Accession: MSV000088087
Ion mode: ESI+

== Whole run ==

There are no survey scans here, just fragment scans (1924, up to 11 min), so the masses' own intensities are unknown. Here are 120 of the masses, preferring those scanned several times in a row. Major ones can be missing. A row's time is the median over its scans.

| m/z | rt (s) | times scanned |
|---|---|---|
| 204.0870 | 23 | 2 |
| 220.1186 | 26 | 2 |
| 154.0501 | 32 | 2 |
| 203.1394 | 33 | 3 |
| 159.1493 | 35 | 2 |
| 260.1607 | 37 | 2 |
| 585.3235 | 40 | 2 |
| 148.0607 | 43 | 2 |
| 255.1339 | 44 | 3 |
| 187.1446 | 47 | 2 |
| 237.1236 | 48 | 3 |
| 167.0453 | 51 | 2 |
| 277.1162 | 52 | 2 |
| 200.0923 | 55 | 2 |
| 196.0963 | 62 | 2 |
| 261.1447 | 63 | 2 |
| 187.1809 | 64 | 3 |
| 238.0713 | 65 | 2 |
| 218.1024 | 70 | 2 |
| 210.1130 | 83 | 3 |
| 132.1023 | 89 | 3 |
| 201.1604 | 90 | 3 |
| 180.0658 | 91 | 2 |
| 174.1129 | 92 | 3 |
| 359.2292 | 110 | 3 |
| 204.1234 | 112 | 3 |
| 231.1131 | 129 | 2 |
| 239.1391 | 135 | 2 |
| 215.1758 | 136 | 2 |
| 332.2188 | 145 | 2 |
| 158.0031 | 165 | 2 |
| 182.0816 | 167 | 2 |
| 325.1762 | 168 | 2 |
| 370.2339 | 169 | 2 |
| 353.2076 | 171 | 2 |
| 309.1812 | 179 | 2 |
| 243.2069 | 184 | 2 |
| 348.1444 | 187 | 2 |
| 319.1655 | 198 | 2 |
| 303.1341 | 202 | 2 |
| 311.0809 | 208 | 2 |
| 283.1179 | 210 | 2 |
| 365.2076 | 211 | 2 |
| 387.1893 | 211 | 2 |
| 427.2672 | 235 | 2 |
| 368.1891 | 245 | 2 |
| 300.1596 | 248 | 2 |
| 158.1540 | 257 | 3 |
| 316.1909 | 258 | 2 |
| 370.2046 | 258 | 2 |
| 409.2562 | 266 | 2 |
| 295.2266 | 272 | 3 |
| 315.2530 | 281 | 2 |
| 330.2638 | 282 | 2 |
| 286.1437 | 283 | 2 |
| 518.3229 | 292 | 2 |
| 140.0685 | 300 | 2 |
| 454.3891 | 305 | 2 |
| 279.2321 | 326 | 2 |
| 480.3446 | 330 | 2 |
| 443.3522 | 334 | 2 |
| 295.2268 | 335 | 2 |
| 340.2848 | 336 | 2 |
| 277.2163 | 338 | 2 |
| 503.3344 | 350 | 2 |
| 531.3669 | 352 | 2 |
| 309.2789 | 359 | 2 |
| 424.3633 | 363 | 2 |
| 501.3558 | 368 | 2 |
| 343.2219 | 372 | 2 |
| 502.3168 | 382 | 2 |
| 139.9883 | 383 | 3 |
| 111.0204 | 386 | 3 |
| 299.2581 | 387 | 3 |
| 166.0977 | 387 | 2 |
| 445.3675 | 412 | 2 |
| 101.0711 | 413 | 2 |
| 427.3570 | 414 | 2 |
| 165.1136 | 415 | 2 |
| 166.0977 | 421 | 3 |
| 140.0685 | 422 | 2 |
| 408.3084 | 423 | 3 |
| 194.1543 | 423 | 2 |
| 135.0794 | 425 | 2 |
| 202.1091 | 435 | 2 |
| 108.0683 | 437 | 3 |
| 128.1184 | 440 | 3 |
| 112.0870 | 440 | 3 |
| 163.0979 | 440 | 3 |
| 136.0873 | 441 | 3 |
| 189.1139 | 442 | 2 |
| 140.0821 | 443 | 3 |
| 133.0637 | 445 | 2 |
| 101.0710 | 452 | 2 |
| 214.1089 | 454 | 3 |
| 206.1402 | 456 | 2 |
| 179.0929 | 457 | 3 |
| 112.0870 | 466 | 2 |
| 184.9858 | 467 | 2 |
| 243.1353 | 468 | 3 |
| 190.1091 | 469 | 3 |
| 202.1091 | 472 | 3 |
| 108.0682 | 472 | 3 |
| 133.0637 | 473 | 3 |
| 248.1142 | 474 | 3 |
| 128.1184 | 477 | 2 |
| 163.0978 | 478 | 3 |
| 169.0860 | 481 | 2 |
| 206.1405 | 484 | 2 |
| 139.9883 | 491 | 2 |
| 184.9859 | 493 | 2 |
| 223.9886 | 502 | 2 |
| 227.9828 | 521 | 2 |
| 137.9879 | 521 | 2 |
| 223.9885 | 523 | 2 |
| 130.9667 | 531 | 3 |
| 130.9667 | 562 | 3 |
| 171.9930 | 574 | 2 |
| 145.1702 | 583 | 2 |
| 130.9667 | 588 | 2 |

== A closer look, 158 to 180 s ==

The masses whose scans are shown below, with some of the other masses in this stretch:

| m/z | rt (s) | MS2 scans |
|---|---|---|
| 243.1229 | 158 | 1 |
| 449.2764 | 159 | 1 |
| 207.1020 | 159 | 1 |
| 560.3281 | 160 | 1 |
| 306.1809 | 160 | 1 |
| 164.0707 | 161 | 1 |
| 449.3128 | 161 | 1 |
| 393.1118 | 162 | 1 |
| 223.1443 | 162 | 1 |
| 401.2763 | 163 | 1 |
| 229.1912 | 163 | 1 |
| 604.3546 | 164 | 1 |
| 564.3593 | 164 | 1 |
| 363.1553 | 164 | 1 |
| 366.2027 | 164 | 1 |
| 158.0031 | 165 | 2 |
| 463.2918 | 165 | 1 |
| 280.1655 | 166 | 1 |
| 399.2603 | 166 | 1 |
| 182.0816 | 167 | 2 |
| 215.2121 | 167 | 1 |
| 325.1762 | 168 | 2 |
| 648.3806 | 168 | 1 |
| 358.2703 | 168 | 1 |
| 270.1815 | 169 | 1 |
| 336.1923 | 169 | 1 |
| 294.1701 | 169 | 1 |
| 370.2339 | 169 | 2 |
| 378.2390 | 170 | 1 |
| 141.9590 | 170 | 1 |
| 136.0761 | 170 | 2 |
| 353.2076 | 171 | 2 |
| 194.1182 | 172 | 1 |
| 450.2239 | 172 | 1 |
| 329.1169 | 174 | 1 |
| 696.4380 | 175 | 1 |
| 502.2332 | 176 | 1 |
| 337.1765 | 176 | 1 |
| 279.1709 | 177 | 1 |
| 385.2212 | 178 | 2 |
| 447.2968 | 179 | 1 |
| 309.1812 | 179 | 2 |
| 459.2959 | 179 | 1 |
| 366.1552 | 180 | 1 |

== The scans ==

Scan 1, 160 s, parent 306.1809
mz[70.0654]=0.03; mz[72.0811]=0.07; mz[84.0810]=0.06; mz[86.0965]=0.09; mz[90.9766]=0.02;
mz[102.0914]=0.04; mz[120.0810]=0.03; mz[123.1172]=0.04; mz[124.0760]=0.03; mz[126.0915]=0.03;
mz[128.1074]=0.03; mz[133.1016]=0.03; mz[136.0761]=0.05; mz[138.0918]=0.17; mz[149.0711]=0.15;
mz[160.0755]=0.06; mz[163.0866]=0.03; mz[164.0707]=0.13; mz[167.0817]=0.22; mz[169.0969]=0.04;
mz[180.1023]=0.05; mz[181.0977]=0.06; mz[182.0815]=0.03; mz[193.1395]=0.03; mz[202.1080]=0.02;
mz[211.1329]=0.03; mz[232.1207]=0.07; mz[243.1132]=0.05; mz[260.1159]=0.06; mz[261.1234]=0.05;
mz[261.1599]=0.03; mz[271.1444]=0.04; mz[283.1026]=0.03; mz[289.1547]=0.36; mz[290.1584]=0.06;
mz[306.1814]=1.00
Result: Tentative composition C16H24N3O3+. Estimated probability 0.86.
Peak formulas, by exact mass: 70.0654 C4H8N+ | 72.0811 C4H10N+ | 84.0810 C5H10N+ | 86.0965 C5H12N+ | 102.0914 C5H12NO+ | 120.0810 C8H10N+ loss of C8H14N2O3 | 123.1172 C9H15+ loss of C7H9N3O3 | 124.0760 C7H10NO+ loss of C9H14N2O2 | 126.0915 C7H12NO+ loss of C9H12N2O2 | 128.1074 C7H14NO+ loss of C9H10N2O2 | 133.1016 C10H13+ loss of C6H11N3O3 | 136.0761 C8H10NO+ loss of C8H14N2O2 | 138.0918 C8H12NO+ loss of C8H12N2O2 | 149.0711 C8H9N2O+ loss of C8H15NO2 | 160.0755 C10H10NO+ loss of C6H14N2O2 | 163.0866 C9H11N2O+ loss of C7H13NO2 | 164.0707 C9H10NO2+ loss of C7H14N2O | 167.0817 C8H11N2O2+ loss of C8H13NO | 169.0969 C8H13N2O2+ loss of C8H11NO | 180.1023 C10H14NO2+ loss of C6H10N2O | 181.0977 C9H13N2O2+ loss of C7H11NO | 182.0815 C9H12NO3+ loss of C7H12N2 | 211.1329 C12H19O3+ loss of C4H5N3 | 232.1207 C13H16N2O2+• | 243.1132 C14H15N2O2+ | 260.1159 C14H16N2O3+• | 261.1234 C14H17N2O3+ loss of C2H7N | 261.1599 C15H21N2O2+ loss of CH3NO | 271.1444 C16H19N2O2+ loss of H2O + NH3 | 289.1547 C16H21N2O3+ loss of NH3 | 306.1814 precursor

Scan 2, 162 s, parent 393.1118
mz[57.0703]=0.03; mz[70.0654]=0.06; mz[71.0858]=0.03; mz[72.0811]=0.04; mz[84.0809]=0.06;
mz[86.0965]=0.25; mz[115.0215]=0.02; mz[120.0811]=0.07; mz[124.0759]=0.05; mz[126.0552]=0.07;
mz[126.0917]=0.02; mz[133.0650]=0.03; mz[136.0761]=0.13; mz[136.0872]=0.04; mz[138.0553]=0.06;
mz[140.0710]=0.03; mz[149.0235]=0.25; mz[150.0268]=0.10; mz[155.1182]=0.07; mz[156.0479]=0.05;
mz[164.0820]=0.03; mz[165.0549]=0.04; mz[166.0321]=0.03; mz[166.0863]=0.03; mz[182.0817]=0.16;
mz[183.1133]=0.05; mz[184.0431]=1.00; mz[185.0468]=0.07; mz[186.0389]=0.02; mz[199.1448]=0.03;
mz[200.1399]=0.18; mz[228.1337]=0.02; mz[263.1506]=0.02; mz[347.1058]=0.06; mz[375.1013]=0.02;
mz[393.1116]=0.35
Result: Tentative composition C18H21N2O6S+. Estimated probability 0.68.
Peak formulas, by exact mass: 70.0654 C4H8N+ | 84.0809 C5H10N+ | 86.0965 C5H12N+ | 120.0811 C8H10N+ | 124.0759 C7H10NO+ | 126.0552 C6H8NO2+ | 136.0761 C8H10NO+ | 138.0553 C7H8NO2+ | 149.0235 C8H5O3+ | 155.1182 C8H15N2O+ | 156.0479 C7H10NOS+ | 182.0817 C9H12NO3+ | 183.1133 C9H15N2O2+ | 184.0431 C8H10NO2S+ | 347.1058 C17H19N2O4S+ loss of CH2O2 | 393.1116 precursor

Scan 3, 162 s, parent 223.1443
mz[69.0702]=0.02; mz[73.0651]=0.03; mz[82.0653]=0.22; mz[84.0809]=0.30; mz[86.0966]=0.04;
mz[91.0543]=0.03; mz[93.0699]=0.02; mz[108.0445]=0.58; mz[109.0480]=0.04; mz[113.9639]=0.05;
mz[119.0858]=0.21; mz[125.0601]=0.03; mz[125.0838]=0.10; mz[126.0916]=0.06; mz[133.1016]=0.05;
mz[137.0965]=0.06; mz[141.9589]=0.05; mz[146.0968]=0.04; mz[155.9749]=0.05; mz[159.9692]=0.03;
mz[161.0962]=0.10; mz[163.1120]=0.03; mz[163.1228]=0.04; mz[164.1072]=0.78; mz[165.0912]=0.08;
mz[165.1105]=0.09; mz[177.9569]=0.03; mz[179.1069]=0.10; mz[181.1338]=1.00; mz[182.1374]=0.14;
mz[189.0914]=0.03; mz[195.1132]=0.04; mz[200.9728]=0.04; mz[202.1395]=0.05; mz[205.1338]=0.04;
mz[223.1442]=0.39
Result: Composition C12H19N2O2+; not identified further. Estimated probability 0.98.
Peak formulas, by exact mass: 82.0653 C5H8N+ loss of C7H11NO2 | 84.0809 C5H10N+ loss of C7H9NO2 | 108.0445 C6H6NO+ loss of C6H13NO | 119.0858 C9H11+ loss of C3H8N2O2 | 126.0916 C7H12NO+ loss of C5H7NO | 133.1016 C10H13+ loss of C2H6N2O2 | 137.0965 C9H13O+ loss of C3H6N2O | 161.0962 C11H13O+ loss of CH6N2O | 164.1072 C10H14NO+ loss of C2H5NO | 165.0912 C10H13O2+ loss of C2H6N2 | 179.1069 C11H15O2+ loss of CH4N2 | 181.1338 C10H17N2O+ loss of C2H2O | 223.1442 precursor

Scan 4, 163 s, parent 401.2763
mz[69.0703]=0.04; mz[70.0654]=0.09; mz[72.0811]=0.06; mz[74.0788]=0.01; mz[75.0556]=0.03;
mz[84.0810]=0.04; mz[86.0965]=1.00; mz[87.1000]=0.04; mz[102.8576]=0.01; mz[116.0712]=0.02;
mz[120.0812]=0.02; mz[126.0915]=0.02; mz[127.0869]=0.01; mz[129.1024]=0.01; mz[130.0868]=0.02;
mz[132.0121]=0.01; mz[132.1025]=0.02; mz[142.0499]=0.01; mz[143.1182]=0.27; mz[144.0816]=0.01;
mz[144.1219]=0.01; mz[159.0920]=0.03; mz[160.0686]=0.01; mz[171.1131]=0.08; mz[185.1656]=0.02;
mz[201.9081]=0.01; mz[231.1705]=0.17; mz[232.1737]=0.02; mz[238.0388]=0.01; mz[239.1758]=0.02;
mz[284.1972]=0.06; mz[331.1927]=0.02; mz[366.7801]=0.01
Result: Ion C19H37N4O5+, likely [M+H]+ of C19H36N4O5; structure open. Estimated probability 0.98.
Peak formulas, by exact mass: 69.0703 C5H9+ | 70.0654 C4H8N+ | 72.0811 C4H10N+ | 84.0810 C5H10N+ | 86.0965 C5H12N+ | 143.1182 C7H15N2O+ | 171.1131 C8H15N2O2+ | 231.1705 C11H23N2O3+ loss of C8H14N2O2 | 284.1972 C14H26N3O3+ loss of C5H11NO2

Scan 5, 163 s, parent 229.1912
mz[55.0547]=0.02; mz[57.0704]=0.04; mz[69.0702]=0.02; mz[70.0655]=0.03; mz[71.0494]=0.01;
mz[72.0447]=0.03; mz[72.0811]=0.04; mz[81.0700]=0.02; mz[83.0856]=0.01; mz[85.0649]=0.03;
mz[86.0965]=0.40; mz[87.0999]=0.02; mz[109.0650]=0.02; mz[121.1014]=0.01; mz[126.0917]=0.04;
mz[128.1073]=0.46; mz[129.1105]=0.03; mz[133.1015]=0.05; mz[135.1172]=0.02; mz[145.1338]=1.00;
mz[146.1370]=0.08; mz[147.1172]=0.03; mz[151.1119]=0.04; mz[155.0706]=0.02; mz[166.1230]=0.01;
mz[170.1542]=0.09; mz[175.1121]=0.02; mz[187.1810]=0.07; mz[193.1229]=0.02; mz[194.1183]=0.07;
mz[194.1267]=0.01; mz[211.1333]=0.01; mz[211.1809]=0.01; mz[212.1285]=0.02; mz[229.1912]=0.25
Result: Level 3: related to the [M+H]+ ion of a known compound, CCC(=O)NCCCCCNC(C)=O, with +C2H4 (+28.0313 Da). Ion C12H25N2O2+, neutral C12H24N2O2. The scaffold is a hypothesis.
Peak formulas, by exact mass: 69.0702 C5H9+ loss of C7H16N2O2 | 70.0655 C4H8N+ loss of C8H17NO2 | 72.0447 C3H6NO+ loss of C9H19NO | 72.0811 C4H10N+ loss of C8H15NO2 | 85.0649 C5H9O+ loss of C7H16N2O | 86.0965 C5H12N+ loss of C7H13NO2 | 128.1073 C7H14NO+ loss of C5H11NO | 145.1338 C7H17N2O+ loss of C5H8O | 166.1230 C10H16NO+ | 170.1542 C10H20NO+ loss of C2H5NO | 187.1810 C10H23N2O+ loss of C2H2O | 211.1809 C12H23N2O+ loss of H2O | 229.1912 precursor

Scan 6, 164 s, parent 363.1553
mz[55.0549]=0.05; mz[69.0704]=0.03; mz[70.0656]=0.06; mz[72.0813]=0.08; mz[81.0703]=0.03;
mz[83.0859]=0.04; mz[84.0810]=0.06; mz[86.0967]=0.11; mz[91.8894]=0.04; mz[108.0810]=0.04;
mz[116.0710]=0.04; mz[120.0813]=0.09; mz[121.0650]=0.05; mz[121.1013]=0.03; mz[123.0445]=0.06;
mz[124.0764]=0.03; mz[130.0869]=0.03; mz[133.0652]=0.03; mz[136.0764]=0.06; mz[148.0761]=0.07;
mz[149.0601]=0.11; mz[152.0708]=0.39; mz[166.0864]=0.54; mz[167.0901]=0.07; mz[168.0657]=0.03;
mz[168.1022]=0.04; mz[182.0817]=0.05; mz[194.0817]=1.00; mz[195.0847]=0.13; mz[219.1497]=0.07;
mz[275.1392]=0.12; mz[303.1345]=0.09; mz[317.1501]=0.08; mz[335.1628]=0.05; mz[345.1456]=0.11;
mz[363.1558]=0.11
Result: Ion C18H23N2O6+, likely [M+H]+ of C18H22N2O6; structure open. Estimated probability 0.95.
Peak formulas, by exact mass: 55.0549 C4H7+ | 70.0656 C4H8N+ | 72.0813 C4H10N+ | 84.0810 C5H10N+ | 86.0967 C5H12N+ | 120.0813 C8H10N+ | 121.0650 C8H9O+ | 123.0445 C7H7O2+ | 136.0764 C8H10NO+ | 148.0761 C9H10NO+ | 149.0601 C9H9O2+ | 152.0708 C8H10NO2+ | 166.0864 C9H12NO2+ loss of C9H11NO4 | 182.0817 C9H12NO3+ loss of C9H11NO3 | 194.0817 C10H12NO3+ loss of C8H11NO3 | 219.1497 C13H19N2O+ loss of C5H4O5 | 275.1392 C15H19N2O3+ loss of C3H4O3 | 303.1345 C16H19N2O4+ loss of C2H4O2 | 317.1501 C17H21N2O4+ loss of CH2O2 | 345.1456 C18H21N2O5+ loss of H2O | 363.1558 precursor

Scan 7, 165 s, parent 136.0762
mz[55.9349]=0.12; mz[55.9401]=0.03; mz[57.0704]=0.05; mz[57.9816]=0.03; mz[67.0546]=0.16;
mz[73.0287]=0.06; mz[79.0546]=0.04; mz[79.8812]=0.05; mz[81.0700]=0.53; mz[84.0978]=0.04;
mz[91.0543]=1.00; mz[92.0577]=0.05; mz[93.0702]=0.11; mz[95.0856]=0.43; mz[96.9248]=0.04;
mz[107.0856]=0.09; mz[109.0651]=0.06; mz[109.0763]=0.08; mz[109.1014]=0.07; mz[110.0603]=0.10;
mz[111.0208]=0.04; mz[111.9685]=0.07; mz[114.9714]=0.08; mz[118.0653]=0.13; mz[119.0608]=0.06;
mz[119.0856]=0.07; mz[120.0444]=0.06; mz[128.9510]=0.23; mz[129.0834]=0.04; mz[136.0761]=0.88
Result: Composition C8H10NO+; not identified further. Estimated probability 1.00.
Peak formulas, by exact mass: 67.0546 C5H7+ loss of C3H3NO | 81.0700 C6H9+ loss of C2HNO | 91.0543 C7H7+ loss of CH3NO | 93.0702 C7H9+ loss of HNCO | 109.0651 C7H9O+ loss of HCN | 110.0603 C6H8NO+ loss of C2H2 | 118.0653 C8H8N+ loss of H2O | 120.0444 C7H6NO+ loss of CH4 | 136.0761 precursor

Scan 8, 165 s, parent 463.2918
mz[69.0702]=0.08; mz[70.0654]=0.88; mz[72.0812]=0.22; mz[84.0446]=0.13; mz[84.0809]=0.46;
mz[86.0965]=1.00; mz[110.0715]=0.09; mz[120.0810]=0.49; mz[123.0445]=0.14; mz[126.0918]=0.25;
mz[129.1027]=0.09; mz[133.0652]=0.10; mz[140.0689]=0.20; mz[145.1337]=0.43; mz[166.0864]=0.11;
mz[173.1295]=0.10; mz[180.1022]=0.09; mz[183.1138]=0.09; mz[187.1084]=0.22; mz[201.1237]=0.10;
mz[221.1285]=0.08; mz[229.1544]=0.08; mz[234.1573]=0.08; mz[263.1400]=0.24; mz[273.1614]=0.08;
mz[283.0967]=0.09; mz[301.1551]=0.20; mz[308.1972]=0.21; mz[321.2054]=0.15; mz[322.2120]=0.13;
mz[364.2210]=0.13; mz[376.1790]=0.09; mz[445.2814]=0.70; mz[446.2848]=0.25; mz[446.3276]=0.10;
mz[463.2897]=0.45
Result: Tentative composition C24H39N4O5+. Estimated probability 0.84.
Peak formulas, by exact mass: 69.0702 C5H9+ | 70.0654 C4H8N+ | 72.0812 C4H10N+ | 84.0446 C4H6NO+ | 84.0809 C5H10N+ | 86.0965 C5H12N+ | 110.0715 C5H8N3+ | 120.0810 C8H10N+ | 123.0445 C7H7O2+ | 126.0918 C7H12NO+ | 129.1027 C6H13N2O+ | 133.0652 C9H9O+ | 140.0689 C5H8N4O+• | 145.1337 C7H17N2O+ | 166.0864 C9H12NO2+ | 173.1295 C8H17N2O2+ | 180.1022 C10H14NO2+ | 183.1138 C9H15N2O2+ | 187.1084 C8H15N2O3+ | 201.1237 C9H17N2O3+ | 221.1285 C12H17N2O2+ | 229.1544 C11H21N2O3+ | 263.1400 C14H19N2O3+ | 301.1551 C17H21N2O3+ loss of C7H18N2O2 | 308.1972 C16H26N3O3+ loss of C8H13NO2 | 322.2120 C17H28N3O3+ loss of C7H11NO2 | 445.2814 C24H37N4O4+ loss of H2O | 463.2897 precursor

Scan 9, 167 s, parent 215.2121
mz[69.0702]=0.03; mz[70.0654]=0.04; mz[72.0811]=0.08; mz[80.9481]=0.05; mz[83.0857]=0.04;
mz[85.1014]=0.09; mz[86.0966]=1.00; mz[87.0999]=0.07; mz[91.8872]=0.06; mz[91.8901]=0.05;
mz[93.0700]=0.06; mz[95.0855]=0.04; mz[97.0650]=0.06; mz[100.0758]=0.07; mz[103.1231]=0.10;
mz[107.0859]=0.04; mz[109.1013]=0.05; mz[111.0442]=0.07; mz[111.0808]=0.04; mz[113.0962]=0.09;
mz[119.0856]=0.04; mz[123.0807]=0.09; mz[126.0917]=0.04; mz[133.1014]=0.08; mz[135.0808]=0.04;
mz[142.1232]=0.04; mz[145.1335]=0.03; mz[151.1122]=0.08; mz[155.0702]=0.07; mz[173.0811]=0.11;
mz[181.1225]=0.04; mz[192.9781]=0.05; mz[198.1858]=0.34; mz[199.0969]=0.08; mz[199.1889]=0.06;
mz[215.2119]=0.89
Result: Ion C12H27N2O+, likely [M+H]+ of C12H26N2O; structure open. Estimated probability 0.90. Class: Carboximidic acids and derivatives.
Peak formulas, by exact mass: 70.0654 C4H8N+ loss of C8H19NO | 72.0811 C4H10N+ loss of C8H17NO | 85.1014 C6H13+ loss of C6H14N2O | 86.0966 C5H12N+ loss of C7H15NO | 93.0700 C7H9+ | 95.0855 C7H11+ | 97.0650 C6H9O+ | 100.0758 C5H10NO+ loss of C7H17N | 103.1231 C5H15N2+ loss of C7H12O | 109.1013 C8H13+ | 113.0962 C7H13O+ loss of C5H14N2 | 142.1232 C8H16NO+ loss of C4H11N | 198.1858 C12H24NO+ loss of NH3 | 215.2119 precursor

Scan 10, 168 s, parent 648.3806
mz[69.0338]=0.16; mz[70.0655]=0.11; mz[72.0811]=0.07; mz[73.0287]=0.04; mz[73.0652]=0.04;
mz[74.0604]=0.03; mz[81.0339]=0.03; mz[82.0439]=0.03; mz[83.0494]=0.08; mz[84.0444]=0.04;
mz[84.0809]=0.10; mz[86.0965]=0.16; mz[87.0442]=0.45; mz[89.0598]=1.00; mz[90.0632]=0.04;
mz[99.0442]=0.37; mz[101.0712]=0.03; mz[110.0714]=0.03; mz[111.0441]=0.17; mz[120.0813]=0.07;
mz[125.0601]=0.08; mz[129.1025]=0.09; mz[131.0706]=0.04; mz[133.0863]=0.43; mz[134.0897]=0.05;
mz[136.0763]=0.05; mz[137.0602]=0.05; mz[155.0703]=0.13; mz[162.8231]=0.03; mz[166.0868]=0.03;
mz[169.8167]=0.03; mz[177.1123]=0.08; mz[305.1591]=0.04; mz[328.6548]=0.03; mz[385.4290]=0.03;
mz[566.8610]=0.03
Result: Ion C28H58NO15+, likely [M+NH4]+ of C28H54O15; structure open. Estimated probability 0.82.
Peak formulas, by exact mass: 69.0338 C4H5O+ | 73.0287 C3H5O2+ | 73.0652 C4H9O+ | 83.0494 C5H7O+ | 87.0442 C4H7O2+ | 89.0598 C4H9O2+ | 99.0442 C5H7O2+ | 111.0441 C6H7O2+ | 125.0601 C7H9O2+ | 133.0863 C6H13O3+ | 137.0602 C8H9O2+ | 155.0703 C8H11O3+ | 177.1123 C8H17O4+

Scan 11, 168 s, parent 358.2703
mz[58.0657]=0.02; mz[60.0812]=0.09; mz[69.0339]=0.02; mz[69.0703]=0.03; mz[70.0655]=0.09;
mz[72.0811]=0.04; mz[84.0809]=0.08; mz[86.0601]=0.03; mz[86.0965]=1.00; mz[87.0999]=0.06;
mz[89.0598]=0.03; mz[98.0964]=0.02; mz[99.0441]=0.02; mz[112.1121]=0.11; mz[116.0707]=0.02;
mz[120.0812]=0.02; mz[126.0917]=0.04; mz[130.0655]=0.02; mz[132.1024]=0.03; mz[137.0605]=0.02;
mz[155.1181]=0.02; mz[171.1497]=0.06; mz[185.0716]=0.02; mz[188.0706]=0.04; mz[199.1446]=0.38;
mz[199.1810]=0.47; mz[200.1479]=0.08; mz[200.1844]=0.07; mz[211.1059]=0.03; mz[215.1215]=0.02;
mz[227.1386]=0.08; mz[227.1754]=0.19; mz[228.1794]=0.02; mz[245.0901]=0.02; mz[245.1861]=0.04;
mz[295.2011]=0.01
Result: Ion C18H36N3O4+, likely [M+H]+ of C18H35N3O4; structure open. Estimated probability 0.97.
Possible structures for C18H35N3O4 [M+H]+ (probability): Leu-leu-leu, CC(C)CC(N)C(=O)NC(CC(C)C)C(=O)NC(CC(C)C)C(=O)O: 13% | not listed: 87%
Peak formulas, by exact mass: 60.0812 C3H10N+ | 70.0655 C4H8N+ | 72.0811 C4H10N+ | 84.0809 C5H10N+ | 86.0965 C5H12N+ | 112.1121 C7H14N+ | 126.0917 C7H12NO+ | 171.1497 C9H19N2O+ loss of C9H17NO3 | 199.1446 C10H19N2O2+ loss of C8H17NO2 | 199.1810 C11H23N2O+ loss of C7H13NO3 | 227.1386 C11H19N2O3+ loss of C7H17NO | 227.1754 C12H23N2O2+ loss of C6H13NO2 | 245.1861 C12H25N2O3+ loss of C6H11NO

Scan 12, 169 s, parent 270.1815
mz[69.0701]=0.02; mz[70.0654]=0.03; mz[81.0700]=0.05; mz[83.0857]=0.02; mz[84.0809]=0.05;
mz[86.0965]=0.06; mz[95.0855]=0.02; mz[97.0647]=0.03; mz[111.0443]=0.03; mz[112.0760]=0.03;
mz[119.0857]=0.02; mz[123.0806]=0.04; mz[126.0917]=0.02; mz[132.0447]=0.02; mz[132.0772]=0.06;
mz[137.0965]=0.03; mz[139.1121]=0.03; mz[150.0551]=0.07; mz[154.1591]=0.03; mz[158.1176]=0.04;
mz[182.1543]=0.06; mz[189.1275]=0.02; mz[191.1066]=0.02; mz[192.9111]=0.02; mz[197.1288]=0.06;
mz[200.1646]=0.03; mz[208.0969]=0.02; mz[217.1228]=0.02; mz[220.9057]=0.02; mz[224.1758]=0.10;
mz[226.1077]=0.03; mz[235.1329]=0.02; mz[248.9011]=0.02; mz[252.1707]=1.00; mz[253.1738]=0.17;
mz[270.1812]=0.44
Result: Ion C13H24N3O3+, likely [M+H]+ of C13H23N3O3; structure open. Estimated probability 0.82.
Peak formulas, by exact mass: 81.0700 C6H9+ loss of C7H15N3O3 | 84.0809 C5H10N+ loss of C8H14N2O3 | 86.0965 C5H12N+ loss of C8H12N2O3 | 132.0772 C4H10N3O2+ loss of C9H14O | 182.1543 C11H20NO+ loss of C2H4N2O2 | 197.1288 C10H17N2O2+ loss of C3H7NO | 224.1758 C12H22N3O+ loss of CH2O2 | 252.1707 C13H22N3O2+ loss of H2O | 270.1812 precursor

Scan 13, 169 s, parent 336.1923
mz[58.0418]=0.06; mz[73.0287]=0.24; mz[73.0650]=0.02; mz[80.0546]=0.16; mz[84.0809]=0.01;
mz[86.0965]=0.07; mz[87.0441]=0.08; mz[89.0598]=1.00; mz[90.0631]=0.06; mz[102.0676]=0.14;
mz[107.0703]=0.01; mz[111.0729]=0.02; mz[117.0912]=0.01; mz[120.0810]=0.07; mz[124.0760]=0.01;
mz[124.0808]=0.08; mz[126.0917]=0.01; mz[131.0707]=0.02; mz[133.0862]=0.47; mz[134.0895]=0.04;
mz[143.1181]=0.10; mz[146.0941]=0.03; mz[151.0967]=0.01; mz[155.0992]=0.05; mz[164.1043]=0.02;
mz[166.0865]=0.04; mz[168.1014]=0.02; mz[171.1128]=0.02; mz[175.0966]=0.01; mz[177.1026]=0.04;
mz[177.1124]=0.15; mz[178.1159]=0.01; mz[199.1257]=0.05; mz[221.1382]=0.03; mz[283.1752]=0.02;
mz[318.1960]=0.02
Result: Ion C17H26N3O4+, likely [M+H]+ of C17H25N3O4; structure open. Estimated probability 0.76.
Possible structures for C17H25N3O4 [M+H]+ (probability): Leu-Gly-Phe, CC(C)CC(N)C(=O)NCC(=O)NC(Cc1ccccc1)C(=O)O: 5% | Gly-Leu-Phe, CC(C)CC(NC(=O)CN)C(=O)NC(Cc1ccccc1)C(=O)O: 5% | not listed: 90%
Peak formulas, by exact mass: 73.0287 C3H5O2+ | 86.0965 C5H12N+ | 87.0441 C4H7O2+ | 120.0810 C8H10N+ | 143.1181 C7H15N2O+ loss of C10H11NO3

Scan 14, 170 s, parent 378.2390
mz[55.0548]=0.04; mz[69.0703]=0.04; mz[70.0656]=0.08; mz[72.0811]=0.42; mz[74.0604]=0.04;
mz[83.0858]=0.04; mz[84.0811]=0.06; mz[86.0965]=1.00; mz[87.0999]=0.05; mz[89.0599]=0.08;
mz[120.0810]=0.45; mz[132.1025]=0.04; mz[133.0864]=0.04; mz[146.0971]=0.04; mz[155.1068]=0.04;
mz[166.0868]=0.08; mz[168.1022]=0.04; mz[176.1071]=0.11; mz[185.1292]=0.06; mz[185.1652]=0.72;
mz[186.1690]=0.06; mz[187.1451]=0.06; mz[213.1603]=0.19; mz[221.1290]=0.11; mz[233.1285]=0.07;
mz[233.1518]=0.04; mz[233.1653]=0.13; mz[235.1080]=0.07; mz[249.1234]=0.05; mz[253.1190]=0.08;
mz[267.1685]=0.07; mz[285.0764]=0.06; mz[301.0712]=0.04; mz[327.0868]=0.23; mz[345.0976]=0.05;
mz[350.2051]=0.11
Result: Ion C20H32N3O4+, likely [M+H]+ of C20H31N3O4; structure open. Estimated probability 0.94. Class: Polypeptides.
Possible structures for C20H31N3O4 [M+H]+ (probability): Val-Leu-Phe, CC(C)CC(NC(=O)C(N)C(C)C)C(=O)NC(Cc1ccccc1)C(=O)O: 19% | Val-Ile-Phe, CCC(C)C(NC(=O)C(N)C(C)C)C(=O)NC(Cc1ccccc1)C(=O)O: 8% | not listed: 73%
Peak formulas, by exact mass: 55.0548 C4H7+ | 70.0656 C4H8N+ | 72.0811 C4H10N+ | 74.0604 C3H8NO+ | 83.0858 C6H11+ | 84.0811 C5H10N+ | 86.0965 C5H12N+ | 120.0810 C8H10N+ | 166.0868 C9H12NO2+ | 176.1071 C11H14NO+ | 185.1292 C9H17N2O2+ loss of C11H15NO2 | 185.1652 C10H21N2O+ loss of C10H11NO3 | 187.1451 C9H19N2O2+ loss of C11H13NO2 | 213.1603 C11H21N2O2+ loss of C9H11NO2 | 221.1290 C12H17N2O2+ loss of C8H15NO2 | 233.1285 C13H17N2O2+ loss of C7H15NO2 | 233.1653 C14H21N2O+ loss of C6H11NO3 | 235.1080 C12H15N2O3+ loss of C8H17NO | 249.1234 C13H17N2O3+ loss of C7H15NO | 253.1190 C12H17N2O4+ loss of C8H15N

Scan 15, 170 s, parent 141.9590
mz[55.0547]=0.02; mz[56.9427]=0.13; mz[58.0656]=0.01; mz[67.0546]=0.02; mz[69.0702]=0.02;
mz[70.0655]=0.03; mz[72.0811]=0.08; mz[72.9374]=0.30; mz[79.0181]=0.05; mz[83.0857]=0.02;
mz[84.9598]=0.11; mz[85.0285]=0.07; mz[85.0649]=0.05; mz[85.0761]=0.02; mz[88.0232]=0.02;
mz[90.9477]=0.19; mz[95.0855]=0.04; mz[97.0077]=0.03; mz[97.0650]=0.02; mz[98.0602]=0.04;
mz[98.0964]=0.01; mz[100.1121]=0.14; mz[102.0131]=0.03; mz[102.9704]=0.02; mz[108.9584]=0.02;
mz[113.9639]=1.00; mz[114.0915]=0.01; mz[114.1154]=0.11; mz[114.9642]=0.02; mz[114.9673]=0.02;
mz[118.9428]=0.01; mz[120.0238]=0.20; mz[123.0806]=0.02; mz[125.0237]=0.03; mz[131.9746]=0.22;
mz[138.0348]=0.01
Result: Likely inorganic or metal-containing ion. Estimated probability 0.80.

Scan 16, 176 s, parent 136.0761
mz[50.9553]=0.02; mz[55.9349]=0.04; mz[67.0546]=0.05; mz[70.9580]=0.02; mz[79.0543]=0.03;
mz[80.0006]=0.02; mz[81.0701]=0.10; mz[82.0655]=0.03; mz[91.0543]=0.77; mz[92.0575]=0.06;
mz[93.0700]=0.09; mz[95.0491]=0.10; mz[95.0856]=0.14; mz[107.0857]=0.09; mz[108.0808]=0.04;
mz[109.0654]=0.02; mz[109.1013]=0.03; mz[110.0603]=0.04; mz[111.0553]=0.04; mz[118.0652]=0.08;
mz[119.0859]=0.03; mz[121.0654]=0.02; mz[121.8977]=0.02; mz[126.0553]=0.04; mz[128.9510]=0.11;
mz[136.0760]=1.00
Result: Composition C8H10NO+; not identified further. Estimated probability 1.00.
Peak formulas, by exact mass: 67.0546 C5H7+ loss of C3H3NO | 79.0543 C6H7+ loss of C2H3NO | 81.0701 C6H9+ loss of C2HNO | 82.0655 C5H8N+ loss of C3H2O | 91.0543 C7H7+ loss of CH3NO | 93.0700 C7H9+ loss of HNCO | 95.0491 C6H7O+ loss of C2H3N | 108.0808 C7H10N+ loss of CO | 110.0603 C6H8NO+ loss of C2H2 | 118.0652 C8H8N+ loss of H2O | 136.0760 precursor

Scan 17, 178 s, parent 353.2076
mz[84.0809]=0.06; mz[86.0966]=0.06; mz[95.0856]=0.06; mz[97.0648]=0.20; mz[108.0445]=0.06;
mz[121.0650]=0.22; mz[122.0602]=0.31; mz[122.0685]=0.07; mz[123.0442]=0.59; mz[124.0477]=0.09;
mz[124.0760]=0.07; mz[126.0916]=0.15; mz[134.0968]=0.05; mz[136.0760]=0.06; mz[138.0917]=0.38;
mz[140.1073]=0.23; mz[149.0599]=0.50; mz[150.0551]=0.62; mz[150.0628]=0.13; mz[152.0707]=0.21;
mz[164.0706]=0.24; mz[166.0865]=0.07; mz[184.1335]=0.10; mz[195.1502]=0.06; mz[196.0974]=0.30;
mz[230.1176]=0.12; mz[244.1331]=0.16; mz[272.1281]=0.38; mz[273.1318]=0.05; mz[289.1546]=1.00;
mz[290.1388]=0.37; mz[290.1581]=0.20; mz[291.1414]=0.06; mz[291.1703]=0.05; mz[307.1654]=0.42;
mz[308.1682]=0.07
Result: Tentative composition C18H29N2O5+. Estimated probability 0.56.
Peak formulas, by exact mass: 84.0809 C5H10N+ | 86.0966 C5H12N+ | 95.0856 C7H11+ | 97.0648 C6H9O+ | 108.0445 C6H6NO+ | 121.0650 C8H9O+ | 122.0602 C7H8NO+ | 123.0442 C7H7O2+ | 124.0760 C7H10NO+ | 126.0916 C7H12NO+ | 134.0968 C9H12N+ | 136.0760 C8H10NO+ | 138.0917 C8H12NO+ | 140.1073 C8H14NO+ | 149.0599 C9H9O2+ | 150.0551 C8H8NO2+ | 152.0707 C8H10NO2+ | 164.0706 C9H10NO2+ loss of C9H19NO3 | 166.0865 C9H12NO2+ loss of C9H17NO3 | 184.1335 C10H18NO2+ loss of C8H11NO3 | 195.1502 C11H19N2O+ loss of C7H10O4 | 196.0974 C10H14NO3+ loss of C8H15NO2 | 244.1331 C15H18NO2+ | 272.1281 C16H18NO3+ | 289.1546 C16H21N2O3+ | 290.1388 C16H20NO4+ | 291.1703 C16H23N2O3+ loss of C2H6O2 | 307.1654 C16H23N2O4+ loss of C2H6O

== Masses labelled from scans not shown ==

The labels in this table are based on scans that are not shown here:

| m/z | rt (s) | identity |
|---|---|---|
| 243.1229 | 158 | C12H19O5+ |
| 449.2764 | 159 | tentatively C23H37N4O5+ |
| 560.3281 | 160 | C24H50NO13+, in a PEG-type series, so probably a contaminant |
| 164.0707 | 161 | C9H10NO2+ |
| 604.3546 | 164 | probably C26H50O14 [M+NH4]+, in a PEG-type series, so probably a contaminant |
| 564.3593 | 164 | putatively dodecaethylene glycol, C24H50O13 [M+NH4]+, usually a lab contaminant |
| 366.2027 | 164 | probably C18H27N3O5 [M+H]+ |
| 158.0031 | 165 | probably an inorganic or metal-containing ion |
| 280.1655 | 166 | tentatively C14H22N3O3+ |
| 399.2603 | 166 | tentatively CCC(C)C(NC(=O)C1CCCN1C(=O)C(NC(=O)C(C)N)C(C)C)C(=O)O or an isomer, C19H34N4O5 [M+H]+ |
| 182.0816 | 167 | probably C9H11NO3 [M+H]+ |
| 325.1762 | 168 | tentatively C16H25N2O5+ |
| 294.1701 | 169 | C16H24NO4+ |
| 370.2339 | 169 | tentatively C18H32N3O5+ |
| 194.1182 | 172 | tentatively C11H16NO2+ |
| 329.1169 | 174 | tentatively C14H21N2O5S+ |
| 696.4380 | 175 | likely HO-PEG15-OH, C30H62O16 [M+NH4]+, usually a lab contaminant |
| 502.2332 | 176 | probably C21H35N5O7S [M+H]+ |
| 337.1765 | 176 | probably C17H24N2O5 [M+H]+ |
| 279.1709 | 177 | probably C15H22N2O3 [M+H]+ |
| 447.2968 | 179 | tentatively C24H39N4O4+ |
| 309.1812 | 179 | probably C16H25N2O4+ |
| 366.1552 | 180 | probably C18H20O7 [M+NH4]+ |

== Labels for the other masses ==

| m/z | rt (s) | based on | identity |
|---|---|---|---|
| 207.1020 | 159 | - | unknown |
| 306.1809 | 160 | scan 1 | tentatively C16H24N3O3+ |
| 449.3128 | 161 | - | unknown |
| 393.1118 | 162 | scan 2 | tentatively C18H21N2O6S+ |
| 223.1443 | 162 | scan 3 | C12H19N2O2+ |
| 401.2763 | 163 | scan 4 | probably C19H36N4O5 [M+H]+ |
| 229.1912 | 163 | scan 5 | probably C12H24N2O2 [M+H]+ |
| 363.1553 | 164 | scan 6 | probably C18H22N2O6 [M+H]+ |
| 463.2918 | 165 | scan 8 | tentatively C24H39N4O5+ |
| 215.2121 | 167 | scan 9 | probably C12H26N2O [M+H]+ |
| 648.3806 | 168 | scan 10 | probably C28H54O15 [M+NH4]+, in a PEG-type series, so probably a contaminant |
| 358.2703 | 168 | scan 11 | probably C18H35N3O4 [M+H]+ |
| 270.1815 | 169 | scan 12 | probably C13H23N3O3 [M+H]+ |
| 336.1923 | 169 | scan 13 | probably C17H25N3O4 [M+H]+ |
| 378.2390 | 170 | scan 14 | probably C20H31N3O4 [M+H]+ |
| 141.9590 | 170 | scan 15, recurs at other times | probably an inorganic or metal-containing ion (perhaps background, or a peak's tail) |
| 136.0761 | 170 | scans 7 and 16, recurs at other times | C8H10NO+ (perhaps background, or a peak's tail) |
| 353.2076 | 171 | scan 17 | tentatively C18H29N2O5+ |
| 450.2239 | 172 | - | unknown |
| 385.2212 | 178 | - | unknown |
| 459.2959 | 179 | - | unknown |